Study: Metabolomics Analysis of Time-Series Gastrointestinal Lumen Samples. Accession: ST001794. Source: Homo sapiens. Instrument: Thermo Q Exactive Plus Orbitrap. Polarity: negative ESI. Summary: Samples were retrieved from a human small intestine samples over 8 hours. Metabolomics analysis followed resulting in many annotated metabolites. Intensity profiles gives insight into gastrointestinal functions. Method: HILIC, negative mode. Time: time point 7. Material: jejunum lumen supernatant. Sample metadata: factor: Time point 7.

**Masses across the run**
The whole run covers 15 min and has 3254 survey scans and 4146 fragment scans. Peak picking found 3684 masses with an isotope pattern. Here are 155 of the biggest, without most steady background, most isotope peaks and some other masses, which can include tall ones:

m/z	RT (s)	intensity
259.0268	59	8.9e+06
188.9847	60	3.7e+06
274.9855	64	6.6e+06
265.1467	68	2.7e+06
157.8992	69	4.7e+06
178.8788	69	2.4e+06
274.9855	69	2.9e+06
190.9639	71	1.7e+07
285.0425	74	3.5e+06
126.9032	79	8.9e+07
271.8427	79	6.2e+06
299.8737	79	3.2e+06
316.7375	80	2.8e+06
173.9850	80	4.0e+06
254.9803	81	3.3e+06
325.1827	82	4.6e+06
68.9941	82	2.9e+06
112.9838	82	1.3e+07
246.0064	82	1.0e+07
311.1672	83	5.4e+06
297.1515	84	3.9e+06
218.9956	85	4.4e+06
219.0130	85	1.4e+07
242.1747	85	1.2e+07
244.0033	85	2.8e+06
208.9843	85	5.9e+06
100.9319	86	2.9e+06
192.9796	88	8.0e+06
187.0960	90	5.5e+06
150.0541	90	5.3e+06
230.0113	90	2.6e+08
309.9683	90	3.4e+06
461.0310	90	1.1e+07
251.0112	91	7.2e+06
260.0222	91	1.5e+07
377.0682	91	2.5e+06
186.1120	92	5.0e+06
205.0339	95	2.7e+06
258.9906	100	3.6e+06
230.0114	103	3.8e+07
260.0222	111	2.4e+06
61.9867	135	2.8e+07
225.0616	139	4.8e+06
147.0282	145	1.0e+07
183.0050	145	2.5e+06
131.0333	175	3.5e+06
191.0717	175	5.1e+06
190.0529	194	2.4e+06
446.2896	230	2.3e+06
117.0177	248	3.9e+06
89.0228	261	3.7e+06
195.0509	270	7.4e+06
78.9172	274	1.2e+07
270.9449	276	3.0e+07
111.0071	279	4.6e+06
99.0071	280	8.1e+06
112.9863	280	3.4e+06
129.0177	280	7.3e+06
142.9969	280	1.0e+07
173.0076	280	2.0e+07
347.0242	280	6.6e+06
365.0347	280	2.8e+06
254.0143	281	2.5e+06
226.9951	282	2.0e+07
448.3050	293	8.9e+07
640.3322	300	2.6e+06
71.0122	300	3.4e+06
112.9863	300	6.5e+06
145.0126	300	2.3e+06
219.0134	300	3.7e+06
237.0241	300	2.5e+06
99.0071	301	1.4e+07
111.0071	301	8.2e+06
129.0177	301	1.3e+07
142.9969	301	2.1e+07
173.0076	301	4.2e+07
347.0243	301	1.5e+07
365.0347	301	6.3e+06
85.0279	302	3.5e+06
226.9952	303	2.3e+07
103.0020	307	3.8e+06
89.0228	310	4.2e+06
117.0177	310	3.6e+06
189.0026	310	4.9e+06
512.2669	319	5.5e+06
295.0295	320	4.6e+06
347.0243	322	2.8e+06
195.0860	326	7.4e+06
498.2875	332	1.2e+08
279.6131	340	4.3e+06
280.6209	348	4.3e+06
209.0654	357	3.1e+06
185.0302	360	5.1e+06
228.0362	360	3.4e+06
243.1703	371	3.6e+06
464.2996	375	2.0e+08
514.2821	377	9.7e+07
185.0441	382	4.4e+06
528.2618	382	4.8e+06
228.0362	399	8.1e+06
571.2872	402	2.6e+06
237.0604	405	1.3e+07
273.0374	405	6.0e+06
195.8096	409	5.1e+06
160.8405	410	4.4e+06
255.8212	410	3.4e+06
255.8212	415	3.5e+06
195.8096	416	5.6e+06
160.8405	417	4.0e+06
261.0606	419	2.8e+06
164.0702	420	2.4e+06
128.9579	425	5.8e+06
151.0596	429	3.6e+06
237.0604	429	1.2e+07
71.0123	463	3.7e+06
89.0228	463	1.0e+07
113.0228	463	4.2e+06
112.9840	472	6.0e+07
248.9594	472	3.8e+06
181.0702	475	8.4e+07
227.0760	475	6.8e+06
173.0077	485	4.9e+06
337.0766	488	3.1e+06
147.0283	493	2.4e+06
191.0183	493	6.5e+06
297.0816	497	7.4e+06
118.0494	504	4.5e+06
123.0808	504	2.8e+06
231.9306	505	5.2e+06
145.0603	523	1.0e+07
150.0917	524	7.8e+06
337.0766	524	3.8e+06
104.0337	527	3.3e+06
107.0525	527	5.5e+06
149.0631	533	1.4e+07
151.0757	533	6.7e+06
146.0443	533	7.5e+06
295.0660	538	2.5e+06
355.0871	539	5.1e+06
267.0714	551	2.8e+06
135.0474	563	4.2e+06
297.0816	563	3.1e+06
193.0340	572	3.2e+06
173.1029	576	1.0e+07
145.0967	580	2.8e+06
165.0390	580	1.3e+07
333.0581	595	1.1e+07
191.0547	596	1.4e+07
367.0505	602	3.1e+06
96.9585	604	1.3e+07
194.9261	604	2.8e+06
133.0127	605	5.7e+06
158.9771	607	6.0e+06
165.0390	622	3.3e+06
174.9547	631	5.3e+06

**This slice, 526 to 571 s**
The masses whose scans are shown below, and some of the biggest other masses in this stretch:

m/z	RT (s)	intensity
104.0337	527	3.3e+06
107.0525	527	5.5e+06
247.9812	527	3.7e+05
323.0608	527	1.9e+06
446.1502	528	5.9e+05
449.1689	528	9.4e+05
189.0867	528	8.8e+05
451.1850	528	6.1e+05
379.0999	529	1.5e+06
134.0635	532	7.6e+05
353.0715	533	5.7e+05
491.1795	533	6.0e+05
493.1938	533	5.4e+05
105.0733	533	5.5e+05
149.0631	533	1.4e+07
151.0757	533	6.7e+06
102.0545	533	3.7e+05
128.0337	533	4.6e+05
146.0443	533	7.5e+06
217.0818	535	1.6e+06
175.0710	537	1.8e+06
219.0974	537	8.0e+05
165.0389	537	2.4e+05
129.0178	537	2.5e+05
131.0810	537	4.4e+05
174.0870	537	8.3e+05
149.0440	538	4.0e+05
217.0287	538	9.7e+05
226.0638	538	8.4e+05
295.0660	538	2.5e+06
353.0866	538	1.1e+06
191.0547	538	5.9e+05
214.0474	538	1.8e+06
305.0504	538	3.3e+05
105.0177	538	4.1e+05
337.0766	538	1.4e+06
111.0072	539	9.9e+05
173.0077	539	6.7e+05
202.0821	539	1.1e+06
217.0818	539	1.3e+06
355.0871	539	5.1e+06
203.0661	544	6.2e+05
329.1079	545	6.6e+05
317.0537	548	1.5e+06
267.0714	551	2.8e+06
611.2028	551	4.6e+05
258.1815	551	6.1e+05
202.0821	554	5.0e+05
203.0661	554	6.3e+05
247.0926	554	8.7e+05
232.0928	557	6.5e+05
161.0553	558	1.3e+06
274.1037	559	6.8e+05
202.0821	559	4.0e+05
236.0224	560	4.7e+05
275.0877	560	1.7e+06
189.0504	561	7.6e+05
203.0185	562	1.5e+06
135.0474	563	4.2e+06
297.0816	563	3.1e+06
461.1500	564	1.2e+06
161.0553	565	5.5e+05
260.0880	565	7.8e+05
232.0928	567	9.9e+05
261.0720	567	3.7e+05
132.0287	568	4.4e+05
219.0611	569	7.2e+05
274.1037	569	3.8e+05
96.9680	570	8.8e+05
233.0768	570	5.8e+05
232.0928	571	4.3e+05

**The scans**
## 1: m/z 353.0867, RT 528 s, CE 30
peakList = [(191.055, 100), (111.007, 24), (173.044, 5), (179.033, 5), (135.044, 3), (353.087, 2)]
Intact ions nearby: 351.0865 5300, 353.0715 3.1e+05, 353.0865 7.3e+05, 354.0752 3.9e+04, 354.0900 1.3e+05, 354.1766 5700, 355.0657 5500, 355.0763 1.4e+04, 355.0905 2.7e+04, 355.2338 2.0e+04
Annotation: Fragments: 191.055 C7H11O6-, 111.007 C5H3O3-. [M-H]- of C16H18O9; best candidate, uncertain: Chlorogenic Acid, O=C(C=Cc1ccc(O)c(O)c1)OC1CC(O)(C(=O)O)CC(O)C1O. Estimated probability 0.53. Class: Cinnamic acids and derivatives.
Candidates for C16H18O9 [M-H]-, with the chance of each: Chlorogenic Acid, O=C(C=Cc1ccc(O)c(O)c1)OC1CC(O)(C(=O)O)CC(O)C1O: 0.53 | 1-Caffeoylquinic acid, O=C(C=Cc1ccc(O)c(O)c1)OC1(C(=O)O)CC(O)C(O)C(O)C1: 0.05 | Cryptochlorogenic acid, O=C(C=Cc1ccc(O)c(O)c1)OC1C(O)CC(O)(C(=O)O)CC1O: 0.05 | other: 0.37

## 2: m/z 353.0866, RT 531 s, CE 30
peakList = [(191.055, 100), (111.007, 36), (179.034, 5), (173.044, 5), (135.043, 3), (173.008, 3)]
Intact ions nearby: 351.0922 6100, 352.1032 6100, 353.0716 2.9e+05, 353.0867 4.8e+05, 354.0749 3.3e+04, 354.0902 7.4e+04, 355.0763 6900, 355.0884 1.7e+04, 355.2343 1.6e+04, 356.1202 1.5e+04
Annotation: [M-H]- of C16H18O9; best candidate, uncertain: Chlorogenic Acid, O=C(C=Cc1ccc(O)c(O)c1)OC1CC(O)(C(=O)O)CC(O)C1O. Estimated probability 0.52. Class: Cinnamic acids and derivatives.
Candidates for C16H18O9 [M-H]-, with the chance of each: Chlorogenic Acid, O=C(C=Cc1ccc(O)c(O)c1)OC1CC(O)(C(=O)O)CC(O)C1O: 0.52 | 1-Caffeoylquinic acid, O=C(C=Cc1ccc(O)c(O)c1)OC1(C(=O)O)CC(O)C(O)C(O)C1: 0.05 | Cryptochlorogenic acid, O=C(C=Cc1ccc(O)c(O)c1)OC1C(O)CC(O)(C(=O)O)CC1O: 0.05 | other: 0.38

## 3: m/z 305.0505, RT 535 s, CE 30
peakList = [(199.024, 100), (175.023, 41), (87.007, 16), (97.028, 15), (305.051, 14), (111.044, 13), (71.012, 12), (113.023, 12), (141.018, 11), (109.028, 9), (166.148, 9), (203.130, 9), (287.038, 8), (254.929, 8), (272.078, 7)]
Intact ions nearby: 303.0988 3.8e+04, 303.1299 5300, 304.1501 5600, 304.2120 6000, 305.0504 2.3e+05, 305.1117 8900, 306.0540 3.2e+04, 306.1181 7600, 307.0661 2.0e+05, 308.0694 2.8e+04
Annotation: [M+CF3COO]- of C7H12O6; best candidate, uncertain: Quinic acid, O=C(O)C1(O)CC(O)C(O)C(O)C1. This ion alone may not settle the call. Estimated probability 0.67.

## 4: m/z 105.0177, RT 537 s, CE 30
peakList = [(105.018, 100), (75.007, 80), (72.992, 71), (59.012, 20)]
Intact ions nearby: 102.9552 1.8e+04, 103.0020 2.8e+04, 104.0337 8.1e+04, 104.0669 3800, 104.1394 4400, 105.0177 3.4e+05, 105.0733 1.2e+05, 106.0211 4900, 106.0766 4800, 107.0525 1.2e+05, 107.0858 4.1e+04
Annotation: Neutral losses: CH2O to 75.007, CH4O to 72.992, CH2O2 to 59.012. Fragments: 75.007 C2H3O3-, 72.992 C2HO3-, 59.012 C2H3O2-. Best ion formula, uncertain: C3H5O4-. Estimated probability 0.85.

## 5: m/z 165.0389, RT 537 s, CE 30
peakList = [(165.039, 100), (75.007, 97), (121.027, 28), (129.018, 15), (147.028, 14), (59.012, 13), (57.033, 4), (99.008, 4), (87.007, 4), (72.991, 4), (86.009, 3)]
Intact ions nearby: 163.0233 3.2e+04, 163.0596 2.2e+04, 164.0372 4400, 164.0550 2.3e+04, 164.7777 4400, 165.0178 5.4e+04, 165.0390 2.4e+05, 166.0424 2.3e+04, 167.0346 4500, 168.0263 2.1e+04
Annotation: Fragment formulas: 129.018 C5H5O4-, 75.007 C2H3O3-. Ion formula C5H9O6-; adduct and structure open. Estimated probability 1.00. Class: Organooxygen compounds.

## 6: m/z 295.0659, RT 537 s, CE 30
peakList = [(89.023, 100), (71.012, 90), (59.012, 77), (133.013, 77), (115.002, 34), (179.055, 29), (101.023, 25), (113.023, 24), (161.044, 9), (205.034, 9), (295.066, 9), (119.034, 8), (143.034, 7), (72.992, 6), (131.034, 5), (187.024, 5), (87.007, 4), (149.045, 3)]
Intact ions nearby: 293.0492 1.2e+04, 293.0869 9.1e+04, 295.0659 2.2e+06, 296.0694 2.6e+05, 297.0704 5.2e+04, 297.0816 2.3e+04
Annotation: Ion formula C10H15O10-; adduct and structure open. Estimated probability 1.00.

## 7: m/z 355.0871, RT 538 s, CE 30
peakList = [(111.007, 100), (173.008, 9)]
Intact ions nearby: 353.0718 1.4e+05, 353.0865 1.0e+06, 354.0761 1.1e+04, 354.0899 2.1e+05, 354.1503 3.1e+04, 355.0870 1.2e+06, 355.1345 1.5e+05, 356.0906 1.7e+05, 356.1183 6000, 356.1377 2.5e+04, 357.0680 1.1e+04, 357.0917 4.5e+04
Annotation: C12H19O12-; most likely C12H20O12 as [M-H]-. No structure assigned. Estimated probability 1.00. Class: Carboxylic acids and derivatives.
Candidates for C12H20O12 [M-H]-, with the chance of each: O=C(O)CC(O)(CC(=O)OCC(O)C(O)C(O)C(O)CO)C(=O)O: 0.26 | O=C(O)CC(O)(CC(=O)OC(C(O)CO)C(O)C(O)CO)C(=O)O: 0.07 | other: 0.67

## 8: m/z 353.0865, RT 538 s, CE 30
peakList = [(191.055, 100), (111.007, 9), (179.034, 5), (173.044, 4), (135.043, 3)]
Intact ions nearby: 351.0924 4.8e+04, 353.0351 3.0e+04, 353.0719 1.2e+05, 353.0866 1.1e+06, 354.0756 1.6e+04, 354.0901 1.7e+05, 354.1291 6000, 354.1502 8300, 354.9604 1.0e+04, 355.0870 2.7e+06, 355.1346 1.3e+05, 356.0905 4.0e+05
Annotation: [M-H]- of C16H18O9, probably Chlorogenic Acid, O=C(C=Cc1ccc(O)c(O)c1)OC1CC(O)(C(=O)O)CC(O)C1O. Estimated probability 0.82. Class: Cinnamic acids and derivatives.
Candidates for C16H18O9 [M-H]-, with the chance of each: Chlorogenic Acid, O=C(C=Cc1ccc(O)c(O)c1)OC1CC(O)(C(=O)O)CC(O)C1O: 0.82 | Cryptochlorogenic acid, O=C(C=Cc1ccc(O)c(O)c1)OC1C(O)CC(O)(C(=O)O)CC1O: 0.04 | other: 0.14

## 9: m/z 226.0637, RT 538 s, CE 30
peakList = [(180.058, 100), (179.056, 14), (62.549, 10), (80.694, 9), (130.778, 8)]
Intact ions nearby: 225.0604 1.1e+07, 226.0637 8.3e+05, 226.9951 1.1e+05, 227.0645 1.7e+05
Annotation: Neutral losses: CH2O2 to 180.058. Ion formula C7H13O8-; adduct and structure open. What was isolated is the M+1 isotope of that ion.

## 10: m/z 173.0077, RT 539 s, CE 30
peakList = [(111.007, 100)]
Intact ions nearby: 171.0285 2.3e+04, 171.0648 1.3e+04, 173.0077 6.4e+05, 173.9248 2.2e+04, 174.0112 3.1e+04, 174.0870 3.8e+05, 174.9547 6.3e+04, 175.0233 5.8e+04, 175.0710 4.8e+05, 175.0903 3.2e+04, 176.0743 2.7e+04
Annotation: C6H5O6-; most likely C6H6O6 as [M-H]-. No structure assigned. Estimated probability 0.91.
Candidates, with the chance of each: 5-oxooxolane-2,3-dicarboxylic acid, O=C1CC(C(=O)O)C(C(=O)O)O1 as [M-H]-: 0.15 | Citric acid, O=C(O)CC(O)(CC(=O)O)C(=O)O as [M-H-H2O]-: 0.12 | O=C1OC2C(O)C(=O)OC2C1O as [M-H]-: 0.06 | 7,8-dihydroxy-2,5-dioxabicyclo[2.2.2]octane-3,6-dione, O=C1OC2C(=O)OC1C(O)C2O as [M-H]-: 0.06 | 3-(carboxymethyl)-4-oxooxetane-2-carboxylic acid, O=C(O)CC1C(=O)OC1C(=O)O as [M-H]-: 0.05 | other: 0.56

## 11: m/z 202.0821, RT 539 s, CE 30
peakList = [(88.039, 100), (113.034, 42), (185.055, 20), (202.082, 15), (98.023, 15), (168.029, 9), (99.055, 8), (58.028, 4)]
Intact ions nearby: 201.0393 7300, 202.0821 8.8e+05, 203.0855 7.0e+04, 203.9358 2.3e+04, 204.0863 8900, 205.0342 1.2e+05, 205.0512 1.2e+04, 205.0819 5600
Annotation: Ion formula C7H12N3O4-; adduct and structure open. Possibly formed in the source. Estimated probability 0.94.

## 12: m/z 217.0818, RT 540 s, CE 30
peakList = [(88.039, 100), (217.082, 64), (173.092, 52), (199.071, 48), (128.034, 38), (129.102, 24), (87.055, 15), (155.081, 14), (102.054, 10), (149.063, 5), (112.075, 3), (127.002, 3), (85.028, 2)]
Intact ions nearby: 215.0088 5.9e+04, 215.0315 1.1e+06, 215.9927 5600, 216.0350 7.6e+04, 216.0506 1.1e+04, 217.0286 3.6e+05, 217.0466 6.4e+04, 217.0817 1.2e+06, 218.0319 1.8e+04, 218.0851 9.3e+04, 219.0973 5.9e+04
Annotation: Neutral losses: H2O to 199.071, CO2 to 173.092, C5H7NO3 to 88.039. [M-H]- of C8H14N2O5; probably Alanine glutamate, CC(N)C(=O)NC(CCC(=O)O)C(=O)O or a near isomer. Estimated probability 0.76. Class: Carboxylic acids and derivatives.

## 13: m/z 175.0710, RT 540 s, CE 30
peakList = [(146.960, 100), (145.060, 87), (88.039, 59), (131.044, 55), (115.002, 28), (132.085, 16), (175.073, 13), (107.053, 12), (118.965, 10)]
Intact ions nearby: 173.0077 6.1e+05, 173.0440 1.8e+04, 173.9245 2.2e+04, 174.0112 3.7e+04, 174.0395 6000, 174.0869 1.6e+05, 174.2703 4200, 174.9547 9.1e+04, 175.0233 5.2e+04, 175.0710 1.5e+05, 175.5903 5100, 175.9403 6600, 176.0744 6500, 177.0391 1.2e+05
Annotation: Neutral losses: CH2O to 145.060. C6H11N2O4-; most likely C6H12N2O4 as [M-H]-. No structure assigned. A better scan would help confirm this. Estimated probability 0.83.

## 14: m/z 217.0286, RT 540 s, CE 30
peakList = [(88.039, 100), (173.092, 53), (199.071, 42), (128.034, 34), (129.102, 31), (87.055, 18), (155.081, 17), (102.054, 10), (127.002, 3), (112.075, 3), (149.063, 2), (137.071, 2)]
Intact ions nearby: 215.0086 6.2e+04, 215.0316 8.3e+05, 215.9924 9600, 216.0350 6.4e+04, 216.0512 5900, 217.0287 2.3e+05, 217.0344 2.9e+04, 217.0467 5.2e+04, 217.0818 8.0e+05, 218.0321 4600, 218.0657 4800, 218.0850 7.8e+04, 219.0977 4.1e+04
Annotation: By mass alone: 102.054 C4H8NO2-, 88.039 C3H6NO2-, 87.055 C3H7N2O-. The spectrum may be mixed.

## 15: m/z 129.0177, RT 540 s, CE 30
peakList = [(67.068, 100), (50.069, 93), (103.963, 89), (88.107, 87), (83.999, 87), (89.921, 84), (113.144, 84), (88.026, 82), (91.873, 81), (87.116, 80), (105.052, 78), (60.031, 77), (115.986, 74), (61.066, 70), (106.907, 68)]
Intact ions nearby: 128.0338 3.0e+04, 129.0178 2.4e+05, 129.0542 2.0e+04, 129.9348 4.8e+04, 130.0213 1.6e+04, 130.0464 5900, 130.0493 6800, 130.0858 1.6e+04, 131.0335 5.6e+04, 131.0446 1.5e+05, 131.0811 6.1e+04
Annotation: Ion formula C5H5O4-; adduct and structure open. Possibly formed in the source. Much of the strong signal is not assigned to this ion.

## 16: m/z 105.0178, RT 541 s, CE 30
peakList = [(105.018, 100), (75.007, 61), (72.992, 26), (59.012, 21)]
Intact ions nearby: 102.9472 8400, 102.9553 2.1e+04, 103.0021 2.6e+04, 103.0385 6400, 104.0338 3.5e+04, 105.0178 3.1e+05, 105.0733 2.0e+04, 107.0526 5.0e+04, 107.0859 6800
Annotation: Neutral losses: CH2O to 75.007, CH4O to 72.992, CH2O2 to 59.012. Assigned ions: 75.007 C2H3O3-, 72.992 C2HO3-, 59.012 C2H3O2-. Best ion formula, uncertain: C3H5O4-. Estimated probability 0.85.

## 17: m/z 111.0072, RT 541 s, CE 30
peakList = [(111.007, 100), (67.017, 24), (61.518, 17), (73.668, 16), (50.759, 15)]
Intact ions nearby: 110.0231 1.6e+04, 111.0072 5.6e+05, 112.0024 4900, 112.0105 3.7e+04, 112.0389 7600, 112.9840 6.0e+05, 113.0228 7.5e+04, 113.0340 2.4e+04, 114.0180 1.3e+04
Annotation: Neutral losses: CO2 to 67.017. Ion formula C5H3O3-; adduct and structure open. A better scan would help confirm this.

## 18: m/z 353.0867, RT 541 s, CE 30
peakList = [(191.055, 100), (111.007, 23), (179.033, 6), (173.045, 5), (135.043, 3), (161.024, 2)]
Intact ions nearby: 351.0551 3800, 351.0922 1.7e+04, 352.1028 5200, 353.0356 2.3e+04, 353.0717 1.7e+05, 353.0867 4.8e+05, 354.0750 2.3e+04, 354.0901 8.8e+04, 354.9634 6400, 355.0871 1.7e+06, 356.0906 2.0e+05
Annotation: Fragment formulas: 191.055 C7H11O6-, 179.033 C9H7O4-, 173.045 C7H9O5-, 111.007 C5H3O3-. [M-H]- of C16H18O9; best candidate, uncertain: Chlorogenic Acid, O=C(C=Cc1ccc(O)c(O)c1)OC1CC(O)(C(=O)O)CC(O)C1O. Estimated probability 0.53. Class: Cinnamic acids and derivatives.
Candidates for C16H18O9 [M-H]-, with the chance of each: Chlorogenic Acid, O=C(C=Cc1ccc(O)c(O)c1)OC1CC(O)(C(=O)O)CC(O)C1O: 0.53 | 1-Caffeoylquinic acid, O=C(C=Cc1ccc(O)c(O)c1)OC1(C(=O)O)CC(O)C(O)C(O)C1: 0.05 | Cryptochlorogenic acid, O=C(C=Cc1ccc(O)c(O)c1)OC1C(O)CC(O)(C(=O)O)CC1O: 0.05 | other: 0.37

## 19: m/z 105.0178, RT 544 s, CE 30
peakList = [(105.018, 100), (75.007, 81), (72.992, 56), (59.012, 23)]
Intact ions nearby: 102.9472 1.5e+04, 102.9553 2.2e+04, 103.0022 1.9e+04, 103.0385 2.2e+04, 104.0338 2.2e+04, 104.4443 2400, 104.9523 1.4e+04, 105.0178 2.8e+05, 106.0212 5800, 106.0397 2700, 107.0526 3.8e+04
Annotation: Neutral losses: CH2O to 75.007, CH4O to 72.992, CH2O2 to 59.012. Best ion formula, uncertain: C3H5O4-. Estimated probability 0.85.

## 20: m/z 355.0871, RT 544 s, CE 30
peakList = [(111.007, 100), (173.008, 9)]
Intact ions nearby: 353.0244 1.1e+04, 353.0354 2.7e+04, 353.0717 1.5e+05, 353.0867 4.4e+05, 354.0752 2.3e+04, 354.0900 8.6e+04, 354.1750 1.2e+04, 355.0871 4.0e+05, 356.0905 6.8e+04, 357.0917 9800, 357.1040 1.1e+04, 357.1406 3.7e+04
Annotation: Best ion formula, uncertain: C12H19O12-. Estimated probability 0.65.

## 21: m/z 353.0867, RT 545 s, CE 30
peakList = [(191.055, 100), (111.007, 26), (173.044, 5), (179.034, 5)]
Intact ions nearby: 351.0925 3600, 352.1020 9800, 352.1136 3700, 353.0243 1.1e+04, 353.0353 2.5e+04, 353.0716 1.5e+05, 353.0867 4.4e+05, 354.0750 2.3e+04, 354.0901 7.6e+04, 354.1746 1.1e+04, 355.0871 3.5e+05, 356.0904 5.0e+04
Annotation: [M-H]- of C16H18O9; best candidate, uncertain: Chlorogenic Acid, O=C(C=Cc1ccc(O)c(O)c1)OC1CC(O)(C(=O)O)CC(O)C1O. Estimated probability 0.52. Class: Cinnamic acids and derivatives.
Candidates for C16H18O9 [M-H]-, with the chance of each: Chlorogenic Acid, O=C(C=Cc1ccc(O)c(O)c1)OC1CC(O)(C(=O)O)CC(O)C1O: 0.52 | 1-Caffeoylquinic acid, O=C(C=Cc1ccc(O)c(O)c1)OC1(C(=O)O)CC(O)C(O)C(O)C1: 0.05 | Cryptochlorogenic acid, O=C(C=Cc1ccc(O)c(O)c1)OC1C(O)CC(O)(C(=O)O)CC1O: 0.05 | other: 0.38

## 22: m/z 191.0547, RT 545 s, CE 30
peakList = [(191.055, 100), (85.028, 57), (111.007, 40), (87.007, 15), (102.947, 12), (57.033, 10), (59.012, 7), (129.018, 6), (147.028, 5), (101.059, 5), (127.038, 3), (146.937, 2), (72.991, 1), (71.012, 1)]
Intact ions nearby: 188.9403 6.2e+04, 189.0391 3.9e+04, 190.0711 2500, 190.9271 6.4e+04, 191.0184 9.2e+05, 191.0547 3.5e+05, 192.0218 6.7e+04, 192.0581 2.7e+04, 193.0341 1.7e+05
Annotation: Fragment formulas: 129.018 C5H5O4-, 111.007 C5H3O3-, 87.007 C3H3O3-, 85.028 C4H5O2-, 59.012 C2H3O2-, 57.033 C3H5O-. [M-H]- of C7H12O6, probably Quinic acid, O=C(O)C1(O)CC(O)C(O)C(O)C1. Estimated probability 0.80. The spectrum may be mixed.
Candidates for C7H12O6 [M-H]-, with the chance of each: Quinic acid, O=C(O)C1(O)CC(O)C(O)C(O)C1: 0.80 | other: 0.20

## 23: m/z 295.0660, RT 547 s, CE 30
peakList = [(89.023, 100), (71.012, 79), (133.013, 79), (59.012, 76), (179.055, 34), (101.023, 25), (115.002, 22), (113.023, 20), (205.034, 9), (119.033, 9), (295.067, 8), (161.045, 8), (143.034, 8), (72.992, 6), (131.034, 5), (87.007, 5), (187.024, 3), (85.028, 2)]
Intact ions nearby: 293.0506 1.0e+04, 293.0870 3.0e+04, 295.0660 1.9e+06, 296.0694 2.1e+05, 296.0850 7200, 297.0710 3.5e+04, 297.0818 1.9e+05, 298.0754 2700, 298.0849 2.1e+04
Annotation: Fragments: 133.013 C4H5O5-, 89.023 C3H5O3-, 71.012 C3H3O2-. Ion formula C10H15O10-; adduct and structure open. Estimated probability 1.00.

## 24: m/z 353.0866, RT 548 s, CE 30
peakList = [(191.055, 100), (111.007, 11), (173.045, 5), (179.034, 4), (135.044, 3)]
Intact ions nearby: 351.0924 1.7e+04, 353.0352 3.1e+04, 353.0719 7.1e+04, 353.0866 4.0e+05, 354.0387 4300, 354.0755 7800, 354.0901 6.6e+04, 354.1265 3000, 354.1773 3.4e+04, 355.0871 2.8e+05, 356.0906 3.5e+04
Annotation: [M-H]- of C16H18O9, probably Chlorogenic Acid, O=C(C=Cc1ccc(O)c(O)c1)OC1CC(O)(C(=O)O)CC(O)C1O. Estimated probability 0.88. Class: Organooxygen compounds.
Candidates for C16H18O9 [M-H]-, with the chance of each: Chlorogenic Acid, O=C(C=Cc1ccc(O)c(O)c1)OC1CC(O)(C(=O)O)CC(O)C1O: 0.88 | other: 0.12

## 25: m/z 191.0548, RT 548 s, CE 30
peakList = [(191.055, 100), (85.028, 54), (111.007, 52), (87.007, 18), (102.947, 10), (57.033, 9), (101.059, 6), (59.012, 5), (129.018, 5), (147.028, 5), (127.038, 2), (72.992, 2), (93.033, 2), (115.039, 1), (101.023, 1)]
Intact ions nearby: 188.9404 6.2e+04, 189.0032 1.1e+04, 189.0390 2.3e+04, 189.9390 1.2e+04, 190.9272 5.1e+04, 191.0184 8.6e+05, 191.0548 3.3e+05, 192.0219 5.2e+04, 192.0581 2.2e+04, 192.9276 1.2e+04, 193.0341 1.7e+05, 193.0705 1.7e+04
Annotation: Assigned ions: 111.007 C5H3O3-, 87.007 C3H3O3-, 85.028 C4H5O2-, 57.033 C3H5O-. Ion formula C7H11O6-; adduct and structure open. Possibly formed in the source. Estimated probability 1.00.

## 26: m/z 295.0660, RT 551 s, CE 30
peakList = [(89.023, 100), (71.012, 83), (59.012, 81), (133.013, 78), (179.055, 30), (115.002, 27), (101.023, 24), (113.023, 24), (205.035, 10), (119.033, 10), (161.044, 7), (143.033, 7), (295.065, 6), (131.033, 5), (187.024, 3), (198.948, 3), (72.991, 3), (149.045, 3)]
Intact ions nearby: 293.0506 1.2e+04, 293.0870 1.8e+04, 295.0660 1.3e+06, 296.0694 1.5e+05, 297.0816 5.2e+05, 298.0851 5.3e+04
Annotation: Peaks explained: 89.023 C3H5O3-, 71.012 C3H3O2-. Ion formula C10H15O10-; adduct and structure open. Estimated probability 1.00.

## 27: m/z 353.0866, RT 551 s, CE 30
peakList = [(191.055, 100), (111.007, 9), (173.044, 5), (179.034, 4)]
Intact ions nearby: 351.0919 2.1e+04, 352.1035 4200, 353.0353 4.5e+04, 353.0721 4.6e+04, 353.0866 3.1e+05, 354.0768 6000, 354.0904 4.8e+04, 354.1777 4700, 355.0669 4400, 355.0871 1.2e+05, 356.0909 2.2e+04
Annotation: [M-H]- of C16H18O9, probably Chlorogenic Acid, O=C(C=Cc1ccc(O)c(O)c1)OC1CC(O)(C(=O)O)CC(O)C1O. Estimated probability 0.81. Class: Cinnamic acids and derivatives.
Candidates for C16H18O9 [M-H]-, with the chance of each: Chlorogenic Acid, O=C(C=Cc1ccc(O)c(O)c1)OC1CC(O)(C(=O)O)CC(O)C1O: 0.81 | Cryptochlorogenic acid, O=C(C=Cc1ccc(O)c(O)c1)OC1C(O)CC(O)(C(=O)O)CC1O: 0.04 | other: 0.15

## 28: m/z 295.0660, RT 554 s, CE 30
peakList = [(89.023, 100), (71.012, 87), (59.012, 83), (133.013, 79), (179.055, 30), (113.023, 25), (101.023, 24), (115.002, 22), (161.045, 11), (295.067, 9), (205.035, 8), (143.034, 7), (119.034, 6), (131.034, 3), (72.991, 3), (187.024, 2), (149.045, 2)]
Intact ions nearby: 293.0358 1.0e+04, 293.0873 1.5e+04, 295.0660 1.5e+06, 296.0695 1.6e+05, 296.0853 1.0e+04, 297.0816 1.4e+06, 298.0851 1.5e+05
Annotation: Assigned ions: 89.023 C3H5O3-, 71.012 C3H3O2-. Ion formula C10H15O10-; adduct and structure open. Estimated probability 1.00.

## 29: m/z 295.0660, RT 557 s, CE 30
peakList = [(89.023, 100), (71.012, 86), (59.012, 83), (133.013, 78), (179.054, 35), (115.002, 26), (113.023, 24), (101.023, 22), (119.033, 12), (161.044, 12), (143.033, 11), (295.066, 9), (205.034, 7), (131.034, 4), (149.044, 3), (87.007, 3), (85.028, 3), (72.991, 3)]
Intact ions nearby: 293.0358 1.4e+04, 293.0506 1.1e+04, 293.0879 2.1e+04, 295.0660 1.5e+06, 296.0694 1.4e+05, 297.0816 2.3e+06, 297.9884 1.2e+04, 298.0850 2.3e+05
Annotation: Ion formula C10H15O10-; adduct and structure open. Estimated probability 1.00.

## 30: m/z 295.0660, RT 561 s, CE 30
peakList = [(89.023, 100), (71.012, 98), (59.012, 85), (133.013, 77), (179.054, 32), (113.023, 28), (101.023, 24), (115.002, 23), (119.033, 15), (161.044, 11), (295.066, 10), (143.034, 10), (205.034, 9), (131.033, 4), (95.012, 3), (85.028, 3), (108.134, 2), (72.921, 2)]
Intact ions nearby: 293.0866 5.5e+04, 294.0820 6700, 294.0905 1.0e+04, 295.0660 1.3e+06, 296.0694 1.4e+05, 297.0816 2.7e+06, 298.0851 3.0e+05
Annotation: Assigned product ions: 89.023 C3H5O3-, 71.012 C3H3O2-. Ion formula C10H15O10-; adduct and structure open. Estimated probability 1.00.

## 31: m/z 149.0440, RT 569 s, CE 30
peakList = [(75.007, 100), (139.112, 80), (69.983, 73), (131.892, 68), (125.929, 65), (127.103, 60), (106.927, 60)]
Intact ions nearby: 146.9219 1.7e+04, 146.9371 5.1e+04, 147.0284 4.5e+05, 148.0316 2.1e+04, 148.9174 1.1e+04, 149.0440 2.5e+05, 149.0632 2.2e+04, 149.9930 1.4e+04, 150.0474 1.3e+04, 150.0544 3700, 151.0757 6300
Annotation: Best ion formula, uncertain: C5H9O5-. A better scan would help confirm this. Much of the strong signal is not assigned to this ion.

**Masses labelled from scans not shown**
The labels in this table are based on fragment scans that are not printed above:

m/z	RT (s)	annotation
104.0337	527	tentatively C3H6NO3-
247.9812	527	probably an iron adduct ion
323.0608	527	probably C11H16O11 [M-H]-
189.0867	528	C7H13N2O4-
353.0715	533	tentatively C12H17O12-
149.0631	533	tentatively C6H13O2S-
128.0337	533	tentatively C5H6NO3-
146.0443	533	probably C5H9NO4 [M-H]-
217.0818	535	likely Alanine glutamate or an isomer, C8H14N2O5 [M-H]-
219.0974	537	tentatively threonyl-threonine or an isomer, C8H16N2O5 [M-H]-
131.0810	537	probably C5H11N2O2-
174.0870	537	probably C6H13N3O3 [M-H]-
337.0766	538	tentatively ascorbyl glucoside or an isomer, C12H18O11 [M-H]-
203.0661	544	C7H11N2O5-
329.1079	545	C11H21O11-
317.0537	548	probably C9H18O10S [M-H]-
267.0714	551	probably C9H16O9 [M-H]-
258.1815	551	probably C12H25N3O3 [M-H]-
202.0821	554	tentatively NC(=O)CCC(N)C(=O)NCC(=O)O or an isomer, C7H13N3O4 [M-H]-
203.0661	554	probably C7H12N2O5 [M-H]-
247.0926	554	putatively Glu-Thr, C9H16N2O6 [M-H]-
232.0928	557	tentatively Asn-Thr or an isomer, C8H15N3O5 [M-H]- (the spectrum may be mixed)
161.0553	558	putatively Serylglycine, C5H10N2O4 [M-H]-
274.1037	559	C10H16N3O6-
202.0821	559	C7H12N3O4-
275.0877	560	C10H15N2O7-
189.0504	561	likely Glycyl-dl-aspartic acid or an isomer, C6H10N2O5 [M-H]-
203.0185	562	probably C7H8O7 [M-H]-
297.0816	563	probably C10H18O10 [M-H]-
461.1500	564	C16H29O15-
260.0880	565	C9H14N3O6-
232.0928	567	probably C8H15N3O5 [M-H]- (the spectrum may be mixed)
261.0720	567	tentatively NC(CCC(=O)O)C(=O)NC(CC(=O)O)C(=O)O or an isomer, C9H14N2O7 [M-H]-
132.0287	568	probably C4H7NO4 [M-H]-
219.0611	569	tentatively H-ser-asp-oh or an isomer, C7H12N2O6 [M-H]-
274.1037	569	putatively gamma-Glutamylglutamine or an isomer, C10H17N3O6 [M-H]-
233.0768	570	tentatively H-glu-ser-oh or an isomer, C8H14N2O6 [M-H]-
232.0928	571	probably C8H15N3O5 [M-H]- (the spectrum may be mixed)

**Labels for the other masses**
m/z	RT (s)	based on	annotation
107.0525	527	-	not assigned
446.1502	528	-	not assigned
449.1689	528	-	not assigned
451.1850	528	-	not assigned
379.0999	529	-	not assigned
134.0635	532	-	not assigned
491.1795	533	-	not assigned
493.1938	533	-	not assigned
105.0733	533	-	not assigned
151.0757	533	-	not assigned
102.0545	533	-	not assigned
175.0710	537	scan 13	probably C6H12N2O4 [M-H]-
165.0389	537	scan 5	C5H9O6-
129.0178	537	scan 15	probably C5H5O4- (the spectrum may be mixed)
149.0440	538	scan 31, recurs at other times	tentatively C5H9O5- (the spectrum may be mixed) (perhaps background, or a peak's tail)
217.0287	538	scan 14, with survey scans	probably an isotope peak of 215.0316
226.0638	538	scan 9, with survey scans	probably an isotope peak of 225.0604
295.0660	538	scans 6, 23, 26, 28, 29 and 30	C10H15O10-
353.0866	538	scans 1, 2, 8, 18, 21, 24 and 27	likely Chlorogenic Acid, C16H18O9 [M-H]-
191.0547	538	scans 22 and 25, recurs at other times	likely Quinic acid, C7H12O6 [M-H]- (the spectrum may be mixed) (perhaps background, or a peak's tail)
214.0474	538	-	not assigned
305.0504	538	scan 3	tentatively Quinic acid, C7H12O6 [M+CF3COO]-
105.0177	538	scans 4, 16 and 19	tentatively C3H5O4-
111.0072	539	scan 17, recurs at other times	probably C5H3O3- (perhaps background, or a peak's tail)
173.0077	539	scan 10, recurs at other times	probably C6H6O6 [M-H]- (perhaps background, or a peak's tail)
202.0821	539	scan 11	probably C7H12N3O4-
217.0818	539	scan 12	likely Alanine glutamate or an isomer, C8H14N2O5 [M-H]-
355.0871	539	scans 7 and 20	probably C12H20O12 [M-H]-
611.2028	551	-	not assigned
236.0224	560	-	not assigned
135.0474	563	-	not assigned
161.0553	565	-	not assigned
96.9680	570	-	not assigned